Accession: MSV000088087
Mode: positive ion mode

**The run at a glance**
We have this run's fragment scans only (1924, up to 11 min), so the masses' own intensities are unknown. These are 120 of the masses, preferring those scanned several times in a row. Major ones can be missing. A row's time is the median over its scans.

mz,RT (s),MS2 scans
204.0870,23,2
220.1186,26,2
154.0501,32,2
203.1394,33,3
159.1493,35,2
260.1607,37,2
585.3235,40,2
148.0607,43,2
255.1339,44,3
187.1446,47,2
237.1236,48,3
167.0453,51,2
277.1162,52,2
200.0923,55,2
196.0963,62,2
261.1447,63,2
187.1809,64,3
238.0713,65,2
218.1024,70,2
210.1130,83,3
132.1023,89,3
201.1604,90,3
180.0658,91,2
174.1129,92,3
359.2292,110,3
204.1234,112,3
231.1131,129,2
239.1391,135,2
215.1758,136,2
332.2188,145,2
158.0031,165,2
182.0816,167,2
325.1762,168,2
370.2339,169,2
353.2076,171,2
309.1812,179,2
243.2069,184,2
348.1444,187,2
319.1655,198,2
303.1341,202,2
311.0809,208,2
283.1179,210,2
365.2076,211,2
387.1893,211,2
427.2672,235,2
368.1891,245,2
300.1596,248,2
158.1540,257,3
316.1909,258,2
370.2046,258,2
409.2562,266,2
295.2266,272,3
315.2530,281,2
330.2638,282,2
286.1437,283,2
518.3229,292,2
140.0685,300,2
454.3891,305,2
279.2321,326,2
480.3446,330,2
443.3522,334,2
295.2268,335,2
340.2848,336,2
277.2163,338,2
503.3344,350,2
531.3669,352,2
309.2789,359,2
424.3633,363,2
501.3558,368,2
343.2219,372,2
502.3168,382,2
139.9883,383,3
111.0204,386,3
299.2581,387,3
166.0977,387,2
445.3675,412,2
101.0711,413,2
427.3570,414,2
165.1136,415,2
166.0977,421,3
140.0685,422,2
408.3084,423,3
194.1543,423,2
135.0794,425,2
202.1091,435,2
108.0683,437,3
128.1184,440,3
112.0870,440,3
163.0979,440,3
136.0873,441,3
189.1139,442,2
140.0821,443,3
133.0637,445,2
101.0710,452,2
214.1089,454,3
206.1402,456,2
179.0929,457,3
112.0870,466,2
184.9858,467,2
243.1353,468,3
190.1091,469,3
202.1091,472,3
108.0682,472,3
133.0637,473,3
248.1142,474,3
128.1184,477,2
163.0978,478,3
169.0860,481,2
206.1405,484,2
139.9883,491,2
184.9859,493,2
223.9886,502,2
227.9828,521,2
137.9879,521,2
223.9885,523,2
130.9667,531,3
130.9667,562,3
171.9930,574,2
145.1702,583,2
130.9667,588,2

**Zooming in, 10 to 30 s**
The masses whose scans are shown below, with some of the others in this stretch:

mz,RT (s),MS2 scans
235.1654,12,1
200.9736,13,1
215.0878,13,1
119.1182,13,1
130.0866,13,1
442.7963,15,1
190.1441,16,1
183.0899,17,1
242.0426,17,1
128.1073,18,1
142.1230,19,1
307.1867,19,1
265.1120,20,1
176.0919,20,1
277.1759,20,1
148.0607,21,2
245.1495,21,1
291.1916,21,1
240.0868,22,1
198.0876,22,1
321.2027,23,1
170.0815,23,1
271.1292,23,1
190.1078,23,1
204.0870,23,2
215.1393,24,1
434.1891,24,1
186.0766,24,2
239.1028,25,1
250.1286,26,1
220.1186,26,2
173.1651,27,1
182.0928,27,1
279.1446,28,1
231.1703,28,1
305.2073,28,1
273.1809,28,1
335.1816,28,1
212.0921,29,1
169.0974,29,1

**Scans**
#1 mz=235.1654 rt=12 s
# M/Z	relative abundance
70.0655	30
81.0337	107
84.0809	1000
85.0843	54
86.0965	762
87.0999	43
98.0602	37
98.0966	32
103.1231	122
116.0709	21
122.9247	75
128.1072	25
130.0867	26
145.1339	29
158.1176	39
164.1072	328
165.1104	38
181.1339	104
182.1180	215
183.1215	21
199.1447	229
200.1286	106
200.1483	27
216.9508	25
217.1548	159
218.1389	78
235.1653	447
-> C10H23N2O4+; most likely C10H22N2O4 as [M+H]+. No structure assigned.
Structure candidates for C10H22N2O4 [M+H]+, most likely first: 1-(5-aminopentylamino)-3,4,5-trihydroxypentan-2-one, NCCCCCNCC(=O)C(O)C(O)CO: 39%; NCCCCCNCC1OC(O)C(O)C1O (in silico): 3%; something else: 58%
Peak formulas, by exact mass: m/z 235.1653 precursor; m/z 218.1389 C10H20NO4+ (loss of NH3); m/z 217.1548 C10H21N2O3+ (loss of H2O); m/z 200.1286 C10H18NO3+ (loss of H2O + NH3); m/z 199.1447 C10H19N2O2+ (loss of 2 H2O); m/z 182.1180 C10H16NO2+ (loss of 2 H2O + NH3); m/z 181.1339 C10H17N2O+ (loss of 3 H2O); m/z 164.1072 C10H14NO+; m/z 103.1231 C5H15N2+; m/z 86.0965 C5H12N+; m/z 84.0809 C5H10N+; m/z 81.0337 C5H5O+

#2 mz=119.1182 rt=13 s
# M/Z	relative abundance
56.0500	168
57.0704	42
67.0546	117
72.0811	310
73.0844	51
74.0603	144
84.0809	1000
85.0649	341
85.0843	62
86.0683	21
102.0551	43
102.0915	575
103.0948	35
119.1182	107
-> C5H15N2O+; most likely C5H14N2O as [M+H]+. No structure assigned.
Structure candidates for C5H14N2O [M+H]+, most likely first: 3-Hydroxycadaverine, NCCC(O)CCN: 10%; 1,4-diaminopentan-3-ol, CC(N)C(O)CCN: 4%; something else: 86%
Peak formulas, by exact mass: m/z 119.1182 precursor; m/z 102.0915 C5H12NO+ (loss of NH3); m/z 84.0809 C5H10N+ (loss of H2O + NH3); m/z 74.0603 C3H8NO+ (loss of C2H7N); m/z 72.0811 C4H10N+ (loss of CH5NO); m/z 57.0704 C4H9+ (loss of CH6N2O); m/z 56.0500 C3H6N+

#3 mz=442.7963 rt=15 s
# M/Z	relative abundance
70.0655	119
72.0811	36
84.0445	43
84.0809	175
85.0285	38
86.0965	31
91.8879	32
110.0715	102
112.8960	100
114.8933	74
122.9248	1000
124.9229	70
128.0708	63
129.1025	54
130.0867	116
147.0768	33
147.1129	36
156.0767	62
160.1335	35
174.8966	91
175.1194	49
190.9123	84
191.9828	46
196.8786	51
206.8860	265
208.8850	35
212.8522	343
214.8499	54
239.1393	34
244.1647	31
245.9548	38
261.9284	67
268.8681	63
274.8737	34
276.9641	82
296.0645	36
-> By mass alone: 156.0767 C6H10N3O2+, 130.0867 C6H12NO2+, 129.1025 C6H13N2O+, 128.0708 C6H10NO2+, 110.0715 C5H8N3+, 84.0809 C5H10N+, 70.0655 C4H8N+. Often a marker: 84.0809 (lysine or pipecolate immonium); isomers are possible.

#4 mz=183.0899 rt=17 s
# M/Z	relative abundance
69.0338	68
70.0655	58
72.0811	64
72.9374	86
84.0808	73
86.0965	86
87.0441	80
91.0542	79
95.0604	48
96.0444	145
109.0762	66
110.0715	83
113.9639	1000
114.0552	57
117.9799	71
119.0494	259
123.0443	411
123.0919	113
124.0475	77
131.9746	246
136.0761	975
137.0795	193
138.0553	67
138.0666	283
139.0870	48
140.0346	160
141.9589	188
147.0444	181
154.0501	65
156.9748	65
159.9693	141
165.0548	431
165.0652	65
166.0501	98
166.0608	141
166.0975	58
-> By mass alone: 154.0501 C7H8NO3+, 140.0346 C6H6NO3+, 138.0666 C6H8N3O+, 138.0553 C7H8NO2+, 136.0761 C8H10NO+, 123.0443 C7H7O2+, 114.0552 C5H8NO2+, 110.0715 C5H8N3+, 109.0762 C6H9N2+, 91.0542 C7H7+, 86.0965 C5H12N+, 72.0811 C4H10N+, 70.0655 C4H8N+. Often a marker: 136.0761 (tyrosine immonium); isomers are possible.

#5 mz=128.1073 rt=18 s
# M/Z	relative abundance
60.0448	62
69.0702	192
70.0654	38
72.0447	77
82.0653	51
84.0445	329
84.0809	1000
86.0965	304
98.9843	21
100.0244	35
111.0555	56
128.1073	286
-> The ion is C7H14NO+.
Peak formulas, by exact mass: m/z 128.1073 precursor; m/z 86.0965 C5H12N+ (loss of C2H2O); m/z 84.0809 C5H10N+ (loss of C2H4O); m/z 84.0445 C4H6NO+ (loss of C3H8); m/z 82.0653 C5H8N+ (loss of C2H6O); m/z 72.0447 C3H6NO+ (loss of C4H8); m/z 69.0702 C5H9+ (loss of C2H5NO); m/z 60.0448 C2H6NO+ (loss of C5H8)

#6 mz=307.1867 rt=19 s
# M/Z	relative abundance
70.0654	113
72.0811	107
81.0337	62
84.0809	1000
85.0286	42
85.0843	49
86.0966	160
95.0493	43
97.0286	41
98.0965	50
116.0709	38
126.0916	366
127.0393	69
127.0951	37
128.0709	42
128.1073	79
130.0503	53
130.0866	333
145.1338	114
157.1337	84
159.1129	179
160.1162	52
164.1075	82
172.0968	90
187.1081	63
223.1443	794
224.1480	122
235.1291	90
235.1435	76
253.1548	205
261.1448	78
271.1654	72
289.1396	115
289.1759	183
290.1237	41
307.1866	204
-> C13H27N2O6+; most likely C13H26N2O6 as [M+H]+. No structure assigned.
Structure candidates for C13H26N2O6 [M+H]+, most likely first: CC(=O)NCCCCCNCC(=O)C(O)C(O)C(O)CO (in silico): 22%; something else: 78%
Peak formulas, by exact mass: m/z 307.1866 precursor; m/z 289.1759 C13H25N2O5+ (loss of H2O); m/z 271.1654 C13H23N2O4+ (loss of 2 H2O); m/z 261.1448 C11H21N2O5+ (loss of C2H6O); m/z 253.1548 C13H21N2O3+ (loss of 3 H2O); m/z 235.1291 C9H19N2O5+ (loss of C4H8O); m/z 223.1443 C12H19N2O2+; m/z 187.1081 C8H15N2O3+; m/z 172.0968 C8H14NO3+; m/z 164.1075 C10H14NO+; m/z 159.1129 C7H15N2O2+; m/z 157.1337 C8H17N2O+; m/z 145.1338 C7H17N2O+; m/z 130.0866 C6H12NO2+; m/z 130.0503 C5H8NO3+; m/z 128.1073 C7H14NO+; m/z 128.0709 C6H10NO2+; m/z 127.0393 C6H7O3+; m/z 126.0916 C7H12NO+; m/z 98.0965 C6H12N+; m/z 97.0286 C5H5O2+; m/z 95.0493 C6H7O+; m/z 86.0966 C5H12N+; m/z 85.0286 C4H5O2+; m/z 84.0809 C5H10N+; m/z 81.0337 C5H5O+; m/z 72.0811 C4H10N+; m/z 70.0654 C4H8N+

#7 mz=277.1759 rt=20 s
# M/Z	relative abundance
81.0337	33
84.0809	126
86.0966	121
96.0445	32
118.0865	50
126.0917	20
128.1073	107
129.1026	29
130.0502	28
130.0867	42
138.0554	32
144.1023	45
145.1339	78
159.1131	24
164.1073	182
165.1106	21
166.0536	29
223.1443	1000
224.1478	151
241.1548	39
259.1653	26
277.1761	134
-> C12H25N2O5+; most likely C12H24N2O5 as [M+H]+. No structure assigned. Likely class: Organooxygen compounds.
Structure candidates for C12H24N2O5 [M+H]+, most likely first: CC(=O)NCCCCCNCC(=O)C(O)C(O)CO (in silico): 15%; CC(=O)NCCCCCNCC1(O)OCC(O)C1O (in silico): 5%; something else: 80%
Peak formulas, by exact mass: m/z 277.1761 precursor; m/z 223.1443 C12H19N2O2+ (loss of 3 H2O); m/z 164.1073 C10H14NO+; m/z 145.1339 C7H17N2O+; m/z 144.1023 C7H14NO2+; m/z 130.0867 C6H12NO2+; m/z 128.1073 C7H14NO+; m/z 118.0865 C5H12NO2+; m/z 86.0966 C5H12N+; m/z 84.0809 C5H10N+

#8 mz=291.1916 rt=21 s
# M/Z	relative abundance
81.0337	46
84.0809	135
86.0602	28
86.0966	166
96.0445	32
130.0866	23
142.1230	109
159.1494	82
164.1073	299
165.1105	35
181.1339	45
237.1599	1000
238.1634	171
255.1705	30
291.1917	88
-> Tentative composition C13H27N2O5+.
Structure candidates for C13H26N2O5 [M+H]+, most likely first: CCC(=O)NCCCCCNCC(=O)C(O)C(O)CO (in silico): 13%; something else: 87%
Peak formulas, by exact mass: m/z 291.1917 precursor; m/z 237.1599 C13H21N2O2+ (loss of 3 H2O); m/z 181.1339 C10H17N2O+; m/z 164.1073 C10H14NO+; m/z 159.1494 C8H19N2O+; m/z 142.1230 C8H16NO+; m/z 86.0966 C5H12N+; m/z 84.0809 C5H10N+; m/z 81.0337 C5H5O+

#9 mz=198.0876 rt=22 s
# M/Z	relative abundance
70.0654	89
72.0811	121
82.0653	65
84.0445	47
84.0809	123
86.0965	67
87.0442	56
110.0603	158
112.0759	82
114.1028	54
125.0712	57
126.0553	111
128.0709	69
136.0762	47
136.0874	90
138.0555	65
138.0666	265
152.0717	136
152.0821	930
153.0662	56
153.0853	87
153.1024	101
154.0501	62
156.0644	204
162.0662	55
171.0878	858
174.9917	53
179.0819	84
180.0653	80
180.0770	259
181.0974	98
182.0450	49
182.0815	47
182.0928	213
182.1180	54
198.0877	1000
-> C8H12N3O3+; most likely C8H11N3O3 as [M+H]+. No structure assigned.
Structure candidates for C8H11N3O3 [M+H]+, most likely first: N-Acetylhistidine, CC(=O)NC(Cc1cnc[nH]1)C(=O)O: 11%; 3-(2-amino-4-methyl-6-oxo-1H-pyrimidin-5-yl)propanoic acid, Cc1nc(N)[nH]c(=O)c1CCC(=O)O: 5%; something else: 84%
Peak formulas, by exact mass: m/z 198.0877 precursor; m/z 180.0770 C8H10N3O2+ (loss of H2O); m/z 162.0662 C8H8N3O+ (loss of 2 H2O); m/z 154.0501 C7H8NO3+ (loss of CH4N2); m/z 153.0662 C7H9N2O2+ (loss of CH3NO); m/z 152.0821 C7H10N3O+ (loss of CH2O2); m/z 138.0666 C6H8N3O+ (loss of C2H4O2); m/z 138.0555 C7H8NO2+ (loss of CH4N2O); m/z 136.0874 C7H10N3+ (loss of CH2O3); m/z 128.0709 C6H10NO2+ (loss of C2H2N2O); m/z 126.0553 C6H8NO2+ (loss of C2H4N2O); m/z 125.0712 C6H9N2O+ (loss of C2H3NO2); m/z 114.1028 C5H12N3+ (loss of C3O3); m/z 112.0759 C6H10NO+ (loss of C2H2N2O2); m/z 110.0603 C6H8NO+ (loss of C2H4N2O2); m/z 87.0442 C4H7O2+; m/z 86.0965 C5H12N+; m/z 84.0809 C5H10N+; m/z 84.0445 C4H6NO+; m/z 82.0653 C5H8N+; m/z 72.0811 C4H10N+; m/z 70.0654 C4H8N+

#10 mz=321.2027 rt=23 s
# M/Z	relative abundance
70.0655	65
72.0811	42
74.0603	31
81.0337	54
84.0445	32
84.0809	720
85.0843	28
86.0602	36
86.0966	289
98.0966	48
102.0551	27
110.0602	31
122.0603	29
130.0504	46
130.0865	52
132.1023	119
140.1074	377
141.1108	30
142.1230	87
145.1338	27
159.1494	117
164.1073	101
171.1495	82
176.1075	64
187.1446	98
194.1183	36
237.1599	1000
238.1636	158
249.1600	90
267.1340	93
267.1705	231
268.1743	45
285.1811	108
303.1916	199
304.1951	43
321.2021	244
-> C14H29N2O6+; most likely C14H28N2O6 as [M+H]+. No structure assigned.
Structure candidates for C14H28N2O6 [M+H]+, most likely first: CCC(=O)NCCCCCNCC(=O)C(O)C(O)C(O)CO (in silico): 20%; something else: 80%
Peak formulas, by exact mass: m/z 321.2021 precursor; m/z 303.1916 C14H27N2O5+ (loss of H2O); m/z 285.1811 C14H25N2O4+ (loss of 2 H2O); m/z 267.1705 C14H23N2O3+ (loss of 3 H2O); m/z 249.1600 C14H21N2O2+; m/z 237.1599 C13H21N2O2+; m/z 187.1446 C9H19N2O2+; m/z 176.1075 C11H14NO+; m/z 171.1495 C9H19N2O+; m/z 164.1073 C10H14NO+; m/z 159.1494 C8H19N2O+; m/z 142.1230 C8H16NO+; m/z 140.1074 C8H14NO+; m/z 132.1023 C6H14NO2+; m/z 130.0865 C6H12NO2+; m/z 130.0504 C5H8NO3+; m/z 98.0966 C6H12N+; m/z 86.0966 C5H12N+; m/z 84.0809 C5H10N+; m/z 81.0337 C5H5O+; m/z 72.0811 C4H10N+; m/z 70.0655 C4H8N+

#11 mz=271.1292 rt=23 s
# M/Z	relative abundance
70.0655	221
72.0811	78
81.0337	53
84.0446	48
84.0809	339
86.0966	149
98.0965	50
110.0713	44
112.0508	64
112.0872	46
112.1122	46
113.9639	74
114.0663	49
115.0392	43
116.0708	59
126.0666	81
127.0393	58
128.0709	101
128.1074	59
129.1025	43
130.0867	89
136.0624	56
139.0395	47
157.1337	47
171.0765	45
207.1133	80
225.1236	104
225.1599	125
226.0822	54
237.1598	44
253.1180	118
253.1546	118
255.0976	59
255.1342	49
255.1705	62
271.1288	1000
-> Tentative composition C12H19N2O5+.
Peak formulas, by exact mass: m/z 271.1288 precursor; m/z 255.0976 C11H15N2O5+ (loss of CH4); m/z 253.1180 C12H17N2O4+ (loss of H2O); m/z 225.1236 C11H17N2O3+ (loss of CH2O2); m/z 207.1133 C11H15N2O2+ (loss of CH2O2 + H2O); m/z 171.0765 C7H11N2O3+; m/z 157.1337 C8H17N2O+; m/z 139.0395 C7H7O3+; m/z 136.0624 C7H8N2O+•; m/z 130.0867 C6H12NO2+; m/z 129.1025 C6H13N2O+; m/z 128.1074 C7H14NO+; m/z 128.0709 C6H10NO2+; m/z 127.0393 C6H7O3+; m/z 116.0708 C5H10NO2+; m/z 115.0392 C5H7O3+; m/z 112.1122 C7H14N+; m/z 98.0965 C6H12N+; m/z 86.0966 C5H12N+; m/z 84.0809 C5H10N+; m/z 84.0446 C4H6NO+; m/z 81.0337 C5H5O+; m/z 72.0811 C4H10N+; m/z 70.0655 C4H8N+

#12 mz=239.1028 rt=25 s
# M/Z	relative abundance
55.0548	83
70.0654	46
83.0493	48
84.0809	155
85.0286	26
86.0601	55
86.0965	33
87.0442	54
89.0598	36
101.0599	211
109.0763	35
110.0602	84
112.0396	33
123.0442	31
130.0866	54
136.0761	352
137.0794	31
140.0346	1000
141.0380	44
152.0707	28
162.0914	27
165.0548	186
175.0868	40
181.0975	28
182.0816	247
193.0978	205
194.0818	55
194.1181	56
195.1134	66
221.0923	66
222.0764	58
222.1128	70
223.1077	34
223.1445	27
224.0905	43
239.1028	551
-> [M+H]+ of C11H14N2O4; a weak lead is Gly-Tyr, NCC(=O)NC(Cc1ccc(O)cc1)C(=O)O or something close to it.
Peak formulas, by exact mass: m/z 239.1028 precursor; m/z 222.0764 C11H12NO4+ (loss of NH3); m/z 221.0923 C11H13N2O3+ (loss of H2O); m/z 195.1134 C10H15N2O2+ (loss of CO2); m/z 194.0818 C10H12NO3+ (loss of CH3NO); m/z 193.0978 C10H13N2O2+ (loss of CH2O2); m/z 182.0816 C9H12NO3+ (loss of C2H3NO); m/z 175.0868 C10H11N2O+ (loss of CH2O2 + H2O); m/z 165.0548 C9H9O3+ (loss of C2H6N2O); m/z 140.0346 C6H6NO3+ (loss of C5H9NO); m/z 136.0761 C8H10NO+; m/z 130.0866 C6H12NO2+; m/z 110.0602 C6H8NO+; m/z 101.0599 C5H9O2+; m/z 87.0442 C4H7O2+; m/z 86.0601 C4H8NO+; m/z 84.0809 C5H10N+; m/z 83.0493 C5H7O+; m/z 70.0654 C4H8N+; m/z 55.0548 C4H7+

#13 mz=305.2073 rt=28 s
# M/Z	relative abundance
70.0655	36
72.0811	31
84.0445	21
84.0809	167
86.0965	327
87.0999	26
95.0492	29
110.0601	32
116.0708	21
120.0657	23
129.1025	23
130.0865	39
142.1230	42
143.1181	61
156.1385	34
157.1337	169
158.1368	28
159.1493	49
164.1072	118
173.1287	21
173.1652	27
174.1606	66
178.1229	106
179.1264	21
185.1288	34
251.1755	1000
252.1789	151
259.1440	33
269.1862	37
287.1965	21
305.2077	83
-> Tentative composition C14H29N2O5+.
Peak formulas, by exact mass: m/z 305.2077 precursor; m/z 251.1755 C14H23N2O2+ (loss of 3 H2O); m/z 178.1229 C11H16NO+; m/z 164.1072 C10H14NO+; m/z 159.1493 C8H19N2O+; m/z 157.1337 C8H17N2O+; m/z 143.1181 C7H15N2O+; m/z 142.1230 C8H16NO+; m/z 86.0965 C5H12N+; m/z 84.0809 C5H10N+

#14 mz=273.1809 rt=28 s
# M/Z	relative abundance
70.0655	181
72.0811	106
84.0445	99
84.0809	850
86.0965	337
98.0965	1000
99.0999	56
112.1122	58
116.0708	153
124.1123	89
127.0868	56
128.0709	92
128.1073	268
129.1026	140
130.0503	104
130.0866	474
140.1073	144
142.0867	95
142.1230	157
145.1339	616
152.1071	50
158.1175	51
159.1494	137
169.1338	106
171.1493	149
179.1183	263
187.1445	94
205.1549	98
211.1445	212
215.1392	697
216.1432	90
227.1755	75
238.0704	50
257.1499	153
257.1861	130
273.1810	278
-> C13H25N2O4+; most likely C13H24N2O4 as [M+H]+. No structure assigned.
Structure candidates for C13H24N2O4 [M+H]+, most likely first: CC(=O)CC(C)NCCCCC(NC(C)=O)C(=O)O: 25%; CCCC(=O)NC(CCCCNC(=O)CC)C(=O)O (in silico): 4%; 2-acetamido-6-(pentanoylamino)hexanoic acid, CCCCC(=O)NCCCCC(NC(C)=O)C(=O)O: 3%; something else: 68%
Peak formulas, by exact mass: m/z 273.1810 precursor; m/z 257.1499 C12H21N2O4+ (loss of CH4); m/z 227.1755 C12H23N2O2+ (loss of CH2O2); m/z 215.1392 C10H19N2O3+ (loss of C3H6O); m/z 211.1445 C11H19N2O2+ (loss of C2H6O2); m/z 205.1549 C9H21N2O3+ (loss of C4H4O); m/z 187.1445 C9H19N2O2+ (loss of C4H6O2); m/z 179.1183 C10H15N2O+; m/z 171.1493 C9H19N2O+; m/z 169.1338 C9H17N2O+; m/z 159.1494 C8H19N2O+; m/z 158.1175 C8H16NO2+; m/z 152.1071 C9H14NO+; m/z 145.1339 C7H17N2O+; m/z 142.1230 C8H16NO+; m/z 142.0867 C7H12NO2+; m/z 140.1073 C8H14NO+; m/z 130.0866 C6H12NO2+; m/z 130.0503 C5H8NO3+; m/z 129.1026 C6H13N2O+; m/z 128.1073 C7H14NO+; m/z 128.0709 C6H10NO2+; m/z 127.0868 C6H11N2O+; m/z 124.1123 C8H14N+; m/z 116.0708 C5H10NO2+; m/z 112.1122 C7H14N+; m/z 98.0965 C6H12N+; m/z 86.0965 C5H12N+; m/z 84.0809 C5H10N+; m/z 84.0445 C4H6NO+; m/z 72.0811 C4H10N+; m/z 70.0655 C4H8N+

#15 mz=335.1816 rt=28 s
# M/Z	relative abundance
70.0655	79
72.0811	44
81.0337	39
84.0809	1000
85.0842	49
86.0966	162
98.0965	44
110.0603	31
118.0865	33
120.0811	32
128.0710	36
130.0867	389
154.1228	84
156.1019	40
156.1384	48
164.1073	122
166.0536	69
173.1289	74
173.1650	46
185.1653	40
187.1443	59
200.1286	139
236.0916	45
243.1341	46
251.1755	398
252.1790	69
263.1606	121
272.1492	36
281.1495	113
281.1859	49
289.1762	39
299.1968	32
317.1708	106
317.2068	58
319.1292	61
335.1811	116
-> Tentative composition C14H27N2O7+. Another ion of the same compound would help confirm this.
Peak formulas, by exact mass: m/z 335.1811 precursor; m/z 317.1708 C14H25N2O6+ (loss of H2O); m/z 281.1495 C14H21N2O4+ (loss of 3 H2O); m/z 263.1606 C11H23N2O5+ (loss of C3H4O2); m/z 243.1341 C11H19N2O4+ (loss of C3H8O3); m/z 236.0916 C12H14NO4+; m/z 200.1286 C10H18NO3+; m/z 187.1443 C9H19N2O2+; m/z 173.1650 C9H21N2O+; m/z 173.1289 C8H17N2O2+; m/z 164.1073 C10H14NO+; m/z 156.1384 C9H18NO+; m/z 154.1228 C9H16NO+; m/z 130.0867 C6H12NO2+; m/z 98.0965 C6H12N+; m/z 86.0966 C5H12N+; m/z 84.0809 C5H10N+; m/z 72.0811 C4H10N+; m/z 70.0655 C4H8N+

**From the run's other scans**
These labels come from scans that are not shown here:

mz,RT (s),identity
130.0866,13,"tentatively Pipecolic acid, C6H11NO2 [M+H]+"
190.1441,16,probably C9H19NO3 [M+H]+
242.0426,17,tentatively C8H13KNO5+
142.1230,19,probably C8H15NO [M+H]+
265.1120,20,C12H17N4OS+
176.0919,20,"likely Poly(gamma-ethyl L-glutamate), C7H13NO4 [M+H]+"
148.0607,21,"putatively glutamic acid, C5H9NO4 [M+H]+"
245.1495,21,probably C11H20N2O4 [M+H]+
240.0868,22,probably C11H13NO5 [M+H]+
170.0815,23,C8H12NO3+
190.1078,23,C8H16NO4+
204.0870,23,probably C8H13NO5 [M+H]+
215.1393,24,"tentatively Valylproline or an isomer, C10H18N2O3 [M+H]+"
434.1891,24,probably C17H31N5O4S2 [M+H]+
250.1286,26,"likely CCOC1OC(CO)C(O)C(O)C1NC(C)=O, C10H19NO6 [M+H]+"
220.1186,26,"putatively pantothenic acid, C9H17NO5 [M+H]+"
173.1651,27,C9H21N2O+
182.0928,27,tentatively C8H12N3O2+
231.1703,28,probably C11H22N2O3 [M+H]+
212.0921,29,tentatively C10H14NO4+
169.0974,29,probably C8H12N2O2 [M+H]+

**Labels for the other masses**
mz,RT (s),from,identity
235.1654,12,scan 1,probably C10H22N2O4 [M+H]+
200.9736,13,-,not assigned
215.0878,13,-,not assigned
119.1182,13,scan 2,probably C5H14N2O [M+H]+
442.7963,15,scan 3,not assigned
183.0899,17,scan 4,not assigned
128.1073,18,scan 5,C7H14NO+
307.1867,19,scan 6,probably C13H26N2O6 [M+H]+
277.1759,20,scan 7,probably C12H24N2O5 [M+H]+
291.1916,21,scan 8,tentatively C13H27N2O5+
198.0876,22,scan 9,probably C8H11N3O3 [M+H]+
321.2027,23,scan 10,probably C14H28N2O6 [M+H]+
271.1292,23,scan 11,tentatively C12H19N2O5+
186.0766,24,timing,probably [M+H-H2O]+ of the molecule that gives 204.0870 (C8H13NO5)
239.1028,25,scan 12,"tentatively Gly-Tyr or an isomer, C11H14N2O4 [M+H]+"
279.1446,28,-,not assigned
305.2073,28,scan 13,tentatively C14H29N2O5+
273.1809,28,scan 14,probably C13H24N2O4 [M+H]+
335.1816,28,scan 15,tentatively C14H27N2O7+

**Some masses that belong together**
- At 23 s, 2 masses probably come from one molecule, C8H13NO5: 204.0870 [M+H]+ and 186.0766 [M+H-H2O]+.